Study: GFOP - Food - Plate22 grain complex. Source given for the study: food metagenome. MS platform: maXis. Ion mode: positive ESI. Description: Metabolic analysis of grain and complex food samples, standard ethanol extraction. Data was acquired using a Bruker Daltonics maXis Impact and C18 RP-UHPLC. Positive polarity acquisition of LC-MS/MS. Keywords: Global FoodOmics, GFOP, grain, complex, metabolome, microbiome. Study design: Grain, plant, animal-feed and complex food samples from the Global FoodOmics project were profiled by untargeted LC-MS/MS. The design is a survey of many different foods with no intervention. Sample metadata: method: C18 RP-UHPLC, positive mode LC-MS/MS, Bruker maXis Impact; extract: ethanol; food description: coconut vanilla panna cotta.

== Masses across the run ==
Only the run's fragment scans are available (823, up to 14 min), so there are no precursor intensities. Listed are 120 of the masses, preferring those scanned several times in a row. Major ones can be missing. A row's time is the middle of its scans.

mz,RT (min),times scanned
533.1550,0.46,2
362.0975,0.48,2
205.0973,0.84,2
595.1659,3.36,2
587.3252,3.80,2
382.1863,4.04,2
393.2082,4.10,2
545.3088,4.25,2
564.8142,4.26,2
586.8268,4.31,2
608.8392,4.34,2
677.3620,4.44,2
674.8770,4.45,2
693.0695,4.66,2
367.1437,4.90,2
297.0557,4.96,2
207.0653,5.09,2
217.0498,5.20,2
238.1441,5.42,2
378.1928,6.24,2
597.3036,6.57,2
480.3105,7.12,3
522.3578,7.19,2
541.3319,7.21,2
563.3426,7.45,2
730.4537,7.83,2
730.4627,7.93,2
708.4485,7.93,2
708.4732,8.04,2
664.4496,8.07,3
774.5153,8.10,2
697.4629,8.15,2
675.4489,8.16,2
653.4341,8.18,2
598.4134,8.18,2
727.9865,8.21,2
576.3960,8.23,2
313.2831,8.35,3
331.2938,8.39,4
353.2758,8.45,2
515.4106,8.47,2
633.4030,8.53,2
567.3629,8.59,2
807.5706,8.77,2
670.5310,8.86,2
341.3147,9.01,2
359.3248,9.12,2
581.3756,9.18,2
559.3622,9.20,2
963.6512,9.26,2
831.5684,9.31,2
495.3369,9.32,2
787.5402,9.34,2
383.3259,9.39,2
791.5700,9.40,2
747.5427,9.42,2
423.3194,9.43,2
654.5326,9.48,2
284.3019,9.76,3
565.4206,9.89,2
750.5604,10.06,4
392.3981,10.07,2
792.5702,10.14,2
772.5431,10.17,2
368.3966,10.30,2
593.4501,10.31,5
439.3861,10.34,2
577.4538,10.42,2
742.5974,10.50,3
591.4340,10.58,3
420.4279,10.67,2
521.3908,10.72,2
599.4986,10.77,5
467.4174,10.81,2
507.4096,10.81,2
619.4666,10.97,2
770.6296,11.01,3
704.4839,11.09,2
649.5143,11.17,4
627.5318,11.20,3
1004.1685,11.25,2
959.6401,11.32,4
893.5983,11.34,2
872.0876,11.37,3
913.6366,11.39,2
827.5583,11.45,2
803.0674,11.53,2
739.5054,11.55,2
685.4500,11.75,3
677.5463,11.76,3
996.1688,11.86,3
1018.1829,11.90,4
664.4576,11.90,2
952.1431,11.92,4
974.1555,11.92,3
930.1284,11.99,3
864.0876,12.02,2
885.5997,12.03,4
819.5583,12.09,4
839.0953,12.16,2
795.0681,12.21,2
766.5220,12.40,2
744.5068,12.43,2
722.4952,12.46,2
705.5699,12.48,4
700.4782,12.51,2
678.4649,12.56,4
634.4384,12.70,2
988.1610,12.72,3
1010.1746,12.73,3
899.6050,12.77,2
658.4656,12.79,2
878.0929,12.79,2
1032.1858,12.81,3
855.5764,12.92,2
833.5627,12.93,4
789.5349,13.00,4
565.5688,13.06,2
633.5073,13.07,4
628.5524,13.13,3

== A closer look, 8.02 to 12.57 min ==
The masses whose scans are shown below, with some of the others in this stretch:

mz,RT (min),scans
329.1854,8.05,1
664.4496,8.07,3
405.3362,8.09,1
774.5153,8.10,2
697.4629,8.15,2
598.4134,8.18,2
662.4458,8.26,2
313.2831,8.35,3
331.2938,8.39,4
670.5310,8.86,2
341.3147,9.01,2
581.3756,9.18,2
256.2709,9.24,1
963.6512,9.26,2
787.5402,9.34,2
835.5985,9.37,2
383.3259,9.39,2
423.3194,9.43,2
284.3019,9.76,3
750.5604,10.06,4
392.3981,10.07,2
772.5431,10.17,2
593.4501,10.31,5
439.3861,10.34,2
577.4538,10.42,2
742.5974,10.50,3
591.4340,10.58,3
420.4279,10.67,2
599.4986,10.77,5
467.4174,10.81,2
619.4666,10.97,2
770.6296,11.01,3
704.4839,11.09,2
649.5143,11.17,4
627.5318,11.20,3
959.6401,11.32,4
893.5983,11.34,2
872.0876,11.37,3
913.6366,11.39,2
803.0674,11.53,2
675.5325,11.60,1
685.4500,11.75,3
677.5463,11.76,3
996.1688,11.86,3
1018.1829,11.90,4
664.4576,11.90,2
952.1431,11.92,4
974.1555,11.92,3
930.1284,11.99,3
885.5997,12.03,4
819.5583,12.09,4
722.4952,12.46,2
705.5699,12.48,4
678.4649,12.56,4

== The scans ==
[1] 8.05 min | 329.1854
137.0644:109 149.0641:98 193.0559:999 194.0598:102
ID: Best ion formula, uncertain: C19H25N2O3+. Some main peaks are unassigned, so the spectrum may be mixed.

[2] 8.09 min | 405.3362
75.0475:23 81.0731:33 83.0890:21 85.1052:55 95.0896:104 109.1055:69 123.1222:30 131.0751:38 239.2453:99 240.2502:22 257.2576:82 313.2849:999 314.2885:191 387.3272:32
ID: Best ion formula, uncertain: C26H45O3+. Some main peaks are unassigned, so the spectrum may be mixed.

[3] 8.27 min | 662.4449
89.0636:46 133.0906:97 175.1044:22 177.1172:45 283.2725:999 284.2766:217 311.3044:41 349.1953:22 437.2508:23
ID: Best ion formula, uncertain: C34H64NO11+. The call may need more than this one scan. Some main peaks are unassigned, so the spectrum may be mixed.

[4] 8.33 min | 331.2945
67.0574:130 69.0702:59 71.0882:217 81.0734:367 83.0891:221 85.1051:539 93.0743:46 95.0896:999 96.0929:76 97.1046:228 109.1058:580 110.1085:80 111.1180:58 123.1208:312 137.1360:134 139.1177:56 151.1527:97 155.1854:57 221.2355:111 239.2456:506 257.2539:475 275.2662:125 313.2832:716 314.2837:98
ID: Precursor loses H2O to 313.2832. Low-mass fragments fit 111.1180 C8H15+, 69.0702 C5H9+.

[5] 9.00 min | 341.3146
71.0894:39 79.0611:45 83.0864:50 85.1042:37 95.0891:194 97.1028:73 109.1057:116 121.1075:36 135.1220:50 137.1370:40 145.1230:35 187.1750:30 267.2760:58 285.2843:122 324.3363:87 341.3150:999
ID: Low-mass fragments fit 145.1230 C8H17O2+, 83.0864 C6H11+.

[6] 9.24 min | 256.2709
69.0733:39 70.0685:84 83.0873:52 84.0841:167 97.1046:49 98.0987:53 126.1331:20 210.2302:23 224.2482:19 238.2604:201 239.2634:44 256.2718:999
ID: Precursor loses H2O to 238.2604, C2H6O to 210.2302.

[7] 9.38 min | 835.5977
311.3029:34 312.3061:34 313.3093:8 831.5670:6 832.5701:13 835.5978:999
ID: Best ion formula, uncertain: C47H84N2O8P+. Another ion of the same compound would help confirm this.

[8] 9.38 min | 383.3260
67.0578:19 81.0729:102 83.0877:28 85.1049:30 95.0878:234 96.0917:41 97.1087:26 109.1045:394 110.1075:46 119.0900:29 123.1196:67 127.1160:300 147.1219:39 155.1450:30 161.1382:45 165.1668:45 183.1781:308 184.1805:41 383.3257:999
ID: Best ion formula, uncertain: C22H43N2O3+. Some main peaks are unassigned, so the spectrum may be mixed.

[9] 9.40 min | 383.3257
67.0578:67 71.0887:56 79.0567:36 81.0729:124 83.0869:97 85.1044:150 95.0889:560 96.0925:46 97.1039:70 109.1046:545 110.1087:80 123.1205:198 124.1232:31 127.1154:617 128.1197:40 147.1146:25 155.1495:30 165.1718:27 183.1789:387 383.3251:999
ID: Best ion formula, uncertain: C22H43N2O3+. Some main peaks are unassigned, so the spectrum may be mixed.

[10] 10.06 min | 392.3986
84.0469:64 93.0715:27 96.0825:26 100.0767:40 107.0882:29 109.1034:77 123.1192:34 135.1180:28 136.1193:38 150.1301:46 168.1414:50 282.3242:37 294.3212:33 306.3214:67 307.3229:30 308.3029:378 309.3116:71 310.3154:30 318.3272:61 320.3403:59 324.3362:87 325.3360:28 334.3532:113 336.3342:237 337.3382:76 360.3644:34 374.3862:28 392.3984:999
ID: Precursor loses C5H8 to 324.3362. Low-mass fragments fit 135.1180 C10H15+, 100.0767 C5H10NO+.

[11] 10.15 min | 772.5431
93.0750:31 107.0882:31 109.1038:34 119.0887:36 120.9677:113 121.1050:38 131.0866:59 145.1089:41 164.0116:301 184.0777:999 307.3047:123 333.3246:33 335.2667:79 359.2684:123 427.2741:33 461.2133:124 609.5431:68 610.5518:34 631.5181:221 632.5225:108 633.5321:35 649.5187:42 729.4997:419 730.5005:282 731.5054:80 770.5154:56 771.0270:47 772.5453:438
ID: Precursor loses C3H6 to 730.5005. Low-mass fragments fit 131.0866 C10H11+.

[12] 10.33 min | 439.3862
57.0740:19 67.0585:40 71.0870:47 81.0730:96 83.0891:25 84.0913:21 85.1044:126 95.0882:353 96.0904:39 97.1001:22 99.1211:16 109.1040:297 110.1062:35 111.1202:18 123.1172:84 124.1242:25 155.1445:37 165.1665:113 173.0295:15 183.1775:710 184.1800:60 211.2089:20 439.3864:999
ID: Low-mass fragments fit 155.1445 C10H19O+, 123.1172 C9H15+.

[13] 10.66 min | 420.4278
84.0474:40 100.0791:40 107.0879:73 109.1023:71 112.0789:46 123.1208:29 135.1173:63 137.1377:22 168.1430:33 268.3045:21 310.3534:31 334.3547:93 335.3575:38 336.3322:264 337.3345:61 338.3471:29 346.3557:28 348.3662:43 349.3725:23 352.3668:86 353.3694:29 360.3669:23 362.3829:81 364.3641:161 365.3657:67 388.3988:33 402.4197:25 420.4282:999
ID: Precursor loses C4H8 to 364.3641, C5H8 to 352.3668. Low-mass fragments fit 135.1173 C10H15+, 109.1023 C8H13+.

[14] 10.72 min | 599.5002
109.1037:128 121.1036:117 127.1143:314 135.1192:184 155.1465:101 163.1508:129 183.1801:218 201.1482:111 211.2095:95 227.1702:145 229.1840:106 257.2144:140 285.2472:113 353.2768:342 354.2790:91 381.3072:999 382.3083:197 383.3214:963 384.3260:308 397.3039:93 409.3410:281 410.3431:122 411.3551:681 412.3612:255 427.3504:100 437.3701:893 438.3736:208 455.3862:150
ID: Unassigned.

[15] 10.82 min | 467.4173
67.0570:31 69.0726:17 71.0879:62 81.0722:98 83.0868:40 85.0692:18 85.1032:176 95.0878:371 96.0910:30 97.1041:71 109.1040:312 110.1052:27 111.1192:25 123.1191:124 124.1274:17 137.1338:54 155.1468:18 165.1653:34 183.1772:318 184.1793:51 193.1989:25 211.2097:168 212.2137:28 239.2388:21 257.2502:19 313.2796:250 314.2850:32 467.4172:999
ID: Low-mass fragments fit 165.1653 C12H21+, 137.1338 C10H17+, 83.0868 C6H11+.

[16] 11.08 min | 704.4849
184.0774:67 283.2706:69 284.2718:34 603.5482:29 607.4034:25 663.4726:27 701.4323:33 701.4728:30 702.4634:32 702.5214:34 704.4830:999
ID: Best ion formula, uncertain: C37H71NO9P+.

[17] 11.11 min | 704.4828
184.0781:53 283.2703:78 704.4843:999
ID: Best ion formula, uncertain: C37H71NO9P+. A better scan would help confirm this.

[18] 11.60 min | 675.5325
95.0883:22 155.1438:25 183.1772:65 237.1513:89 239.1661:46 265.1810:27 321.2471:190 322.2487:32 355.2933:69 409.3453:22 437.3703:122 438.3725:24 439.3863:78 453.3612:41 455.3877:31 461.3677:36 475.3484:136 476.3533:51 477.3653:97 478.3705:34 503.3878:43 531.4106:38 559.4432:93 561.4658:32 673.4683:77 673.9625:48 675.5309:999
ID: Low-mass fragments fit 155.1438 C10H19O+. Formula candidates: C37H75N2O6S+, score 0.09.

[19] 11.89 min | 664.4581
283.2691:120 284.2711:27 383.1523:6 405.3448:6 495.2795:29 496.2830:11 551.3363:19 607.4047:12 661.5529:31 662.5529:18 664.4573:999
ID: Best ion formula, uncertain: C42H64O4P+. The selected precursor is its M+1 isotope peak.

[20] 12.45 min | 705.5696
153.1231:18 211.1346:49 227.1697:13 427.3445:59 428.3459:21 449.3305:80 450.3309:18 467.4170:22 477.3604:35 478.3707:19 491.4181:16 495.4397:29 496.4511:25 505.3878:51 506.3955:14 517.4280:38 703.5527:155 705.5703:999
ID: Best ion formula, uncertain: C41H78NaO7+.

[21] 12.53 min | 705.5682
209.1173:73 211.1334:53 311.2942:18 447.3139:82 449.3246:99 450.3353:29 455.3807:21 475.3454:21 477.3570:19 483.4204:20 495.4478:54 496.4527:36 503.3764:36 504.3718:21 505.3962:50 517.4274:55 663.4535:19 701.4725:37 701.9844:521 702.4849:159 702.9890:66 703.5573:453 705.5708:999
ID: Best ion formula, uncertain: C41H78NaO7+. A better scan would help confirm this.

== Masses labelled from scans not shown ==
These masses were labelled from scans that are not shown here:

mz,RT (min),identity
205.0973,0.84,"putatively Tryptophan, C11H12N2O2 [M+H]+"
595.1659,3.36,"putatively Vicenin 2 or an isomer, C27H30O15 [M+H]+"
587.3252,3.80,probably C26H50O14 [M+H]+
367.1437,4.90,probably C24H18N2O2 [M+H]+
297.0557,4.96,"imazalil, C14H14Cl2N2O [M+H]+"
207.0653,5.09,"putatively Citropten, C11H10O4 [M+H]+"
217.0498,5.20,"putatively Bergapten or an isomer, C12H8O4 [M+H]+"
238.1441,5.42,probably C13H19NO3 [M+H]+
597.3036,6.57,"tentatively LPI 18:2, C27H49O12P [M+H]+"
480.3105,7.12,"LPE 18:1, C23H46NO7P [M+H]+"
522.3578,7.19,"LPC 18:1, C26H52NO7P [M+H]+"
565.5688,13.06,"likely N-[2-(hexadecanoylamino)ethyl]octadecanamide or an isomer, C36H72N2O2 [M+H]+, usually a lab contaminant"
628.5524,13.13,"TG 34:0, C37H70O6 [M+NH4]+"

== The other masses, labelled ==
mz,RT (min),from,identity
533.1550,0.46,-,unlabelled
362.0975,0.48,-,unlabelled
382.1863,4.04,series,"likely a PEG-type polymer or detergent, one of a series 44.026 Da apart in neutral mass"
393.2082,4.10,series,"likely a PEG-type polymer or detergent, one of a series 44.026 Da apart in neutral mass"
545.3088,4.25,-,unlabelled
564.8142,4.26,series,"likely a PEG-type polymer or detergent, one of a series 44.026 Da apart in neutral mass"
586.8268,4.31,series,"likely a PEG-type polymer or detergent, one of a series 44.026 Da apart in neutral mass"
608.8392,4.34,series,"likely a PEG-type polymer or detergent, one of a series 44.026 Da apart in neutral mass"
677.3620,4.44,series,"likely a PEG-type polymer or detergent, one of a series 44.026 Da apart in neutral mass"
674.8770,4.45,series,"likely a PEG-type polymer or detergent, one of a series 44.026 Da apart in neutral mass"
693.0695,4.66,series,"likely a PEG-type polymer or detergent, one of a series 44.026 Da apart in neutral mass"
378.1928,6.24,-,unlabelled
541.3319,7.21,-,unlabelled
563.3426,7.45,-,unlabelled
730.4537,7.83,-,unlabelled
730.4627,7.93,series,"likely a PEG-type polymer or detergent, one of a series 44.026 Da apart in neutral mass"
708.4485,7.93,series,"likely a PEG-type polymer or detergent, one of a series 44.026 Da apart in neutral mass"
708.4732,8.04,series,"likely a PEG-type polymer or detergent, one of a series 44.026 Da apart in neutral mass"
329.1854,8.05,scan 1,tentatively C19H25N2O3+ (the spectrum may be mixed)
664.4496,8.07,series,"likely a PEG-type polymer or detergent, one of a series 44.026 Da apart in neutral mass"
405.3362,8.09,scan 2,tentatively C26H45O3+ (the spectrum may be mixed)
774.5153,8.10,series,"likely a PEG-type polymer or detergent, one of a series 44.026 Da apart in neutral mass"
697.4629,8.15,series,"likely a PEG-type polymer or detergent, one of a series 44.026 Da apart in neutral mass"
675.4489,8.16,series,"likely a PEG-type polymer or detergent, one of a series 44.026 Da apart in neutral mass"
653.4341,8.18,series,"likely a PEG-type polymer or detergent, one of a series 44.026 Da apart in neutral mass"
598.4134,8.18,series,"likely a PEG-type polymer or detergent, one of a series 44.026 Da apart in neutral mass"
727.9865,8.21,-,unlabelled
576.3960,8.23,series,"likely a PEG-type polymer or detergent, one of a series 44.026 Da apart in neutral mass"
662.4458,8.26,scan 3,tentatively C34H64NO11+ (the spectrum may be mixed)
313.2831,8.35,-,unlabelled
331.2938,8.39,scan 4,unlabelled
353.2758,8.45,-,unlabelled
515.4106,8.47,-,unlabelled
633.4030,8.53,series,"likely a PEG-type polymer or detergent, one of a series 44.026 Da apart in neutral mass"
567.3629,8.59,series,"likely a PEG-type polymer or detergent, one of a series 44.026 Da apart in neutral mass"
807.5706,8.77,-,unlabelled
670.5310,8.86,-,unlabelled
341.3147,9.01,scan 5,unlabelled
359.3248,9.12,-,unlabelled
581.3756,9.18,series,"likely a PEG-type polymer or detergent, one of a series 44.026 Da apart in neutral mass"
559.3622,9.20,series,"likely a PEG-type polymer or detergent, one of a series 44.026 Da apart in neutral mass"
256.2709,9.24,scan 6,unlabelled
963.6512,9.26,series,"likely a PEG-type polymer or detergent, one of a series 44.026 Da apart in neutral mass"
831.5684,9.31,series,"likely a PEG-type polymer or detergent, one of a series 44.026 Da apart in neutral mass"
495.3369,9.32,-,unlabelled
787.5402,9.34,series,"likely a PEG-type polymer or detergent, one of a series 44.026 Da apart in neutral mass"
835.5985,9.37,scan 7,tentatively C47H84N2O8P+
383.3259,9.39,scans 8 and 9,tentatively C22H43N2O3+ (the spectrum may be mixed)
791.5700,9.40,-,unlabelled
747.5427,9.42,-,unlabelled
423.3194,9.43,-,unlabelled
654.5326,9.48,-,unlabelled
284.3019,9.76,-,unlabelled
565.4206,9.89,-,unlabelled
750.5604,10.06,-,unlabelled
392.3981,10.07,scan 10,unlabelled
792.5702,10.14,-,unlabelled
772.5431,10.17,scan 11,unlabelled
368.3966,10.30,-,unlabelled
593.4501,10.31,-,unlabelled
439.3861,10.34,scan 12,unlabelled
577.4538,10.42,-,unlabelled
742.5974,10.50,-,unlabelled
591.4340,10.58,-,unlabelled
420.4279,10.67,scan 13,unlabelled
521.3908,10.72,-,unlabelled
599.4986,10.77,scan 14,unlabelled
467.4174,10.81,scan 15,unlabelled
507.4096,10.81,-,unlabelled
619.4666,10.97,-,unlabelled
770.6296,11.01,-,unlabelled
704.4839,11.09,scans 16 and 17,tentatively C37H71NO9P+
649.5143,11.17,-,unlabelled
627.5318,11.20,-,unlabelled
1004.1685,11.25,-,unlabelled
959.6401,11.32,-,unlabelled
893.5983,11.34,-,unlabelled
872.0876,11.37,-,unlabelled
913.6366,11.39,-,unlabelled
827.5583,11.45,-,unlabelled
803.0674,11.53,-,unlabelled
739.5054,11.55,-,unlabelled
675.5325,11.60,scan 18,unlabelled
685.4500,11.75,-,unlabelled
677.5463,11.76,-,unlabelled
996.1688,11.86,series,"likely a PEG-type polymer or detergent, one of a series 44.026 Da apart in neutral mass"
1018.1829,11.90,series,"likely a PEG-type polymer or detergent, one of a series 44.026 Da apart in neutral mass"
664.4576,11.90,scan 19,perhaps an isotope peak of C42H64O4P+
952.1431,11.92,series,"likely a PEG-type polymer or detergent, one of a series 44.026 Da apart in neutral mass"
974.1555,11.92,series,"likely a PEG-type polymer or detergent, one of a series 44.026 Da apart in neutral mass"
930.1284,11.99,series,"likely a PEG-type polymer or detergent, one of a series 44.026 Da apart in neutral mass"
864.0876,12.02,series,"likely a PEG-type polymer or detergent, one of a series 44.026 Da apart in neutral mass"
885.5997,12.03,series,"likely a PEG-type polymer or detergent, one of a series 44.026 Da apart in neutral mass"
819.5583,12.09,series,"likely a PEG-type polymer or detergent, one of a series 44.026 Da apart in neutral mass"
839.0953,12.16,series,"likely a PEG-type polymer or detergent, one of a series 44.026 Da apart in neutral mass"
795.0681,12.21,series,"likely a PEG-type polymer or detergent, one of a series 44.026 Da apart in neutral mass"
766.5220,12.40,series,"likely a PEG-type polymer or detergent, one of a series 44.026 Da apart in neutral mass"
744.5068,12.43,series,"likely a PEG-type polymer or detergent, one of a series 44.026 Da apart in neutral mass"
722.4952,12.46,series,"likely a PEG-type polymer or detergent, one of a series 44.026 Da apart in neutral mass"
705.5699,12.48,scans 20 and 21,tentatively C41H78NaO7+
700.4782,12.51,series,"likely a PEG-type polymer or detergent, one of a series 44.026 Da apart in neutral mass"
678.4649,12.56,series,"likely a PEG-type polymer or detergent, one of a series 44.026 Da apart in neutral mass"
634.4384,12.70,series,"likely a PEG-type polymer or detergent, one of a series 44.026 Da apart in neutral mass"
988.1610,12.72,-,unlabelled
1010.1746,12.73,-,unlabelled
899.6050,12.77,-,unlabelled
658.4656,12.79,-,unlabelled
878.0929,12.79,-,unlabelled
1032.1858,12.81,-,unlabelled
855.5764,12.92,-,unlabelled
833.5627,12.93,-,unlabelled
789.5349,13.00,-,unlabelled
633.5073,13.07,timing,probably [M+Na]+ of the molecule that gives 628.5524 (TG 34:0)

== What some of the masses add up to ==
- At 13.13 min, 2 masses probably come from one molecule, TG 34:0 (C37H70O6): 628.5524 [M+NH4]+ and 633.5073 [M+Na]+.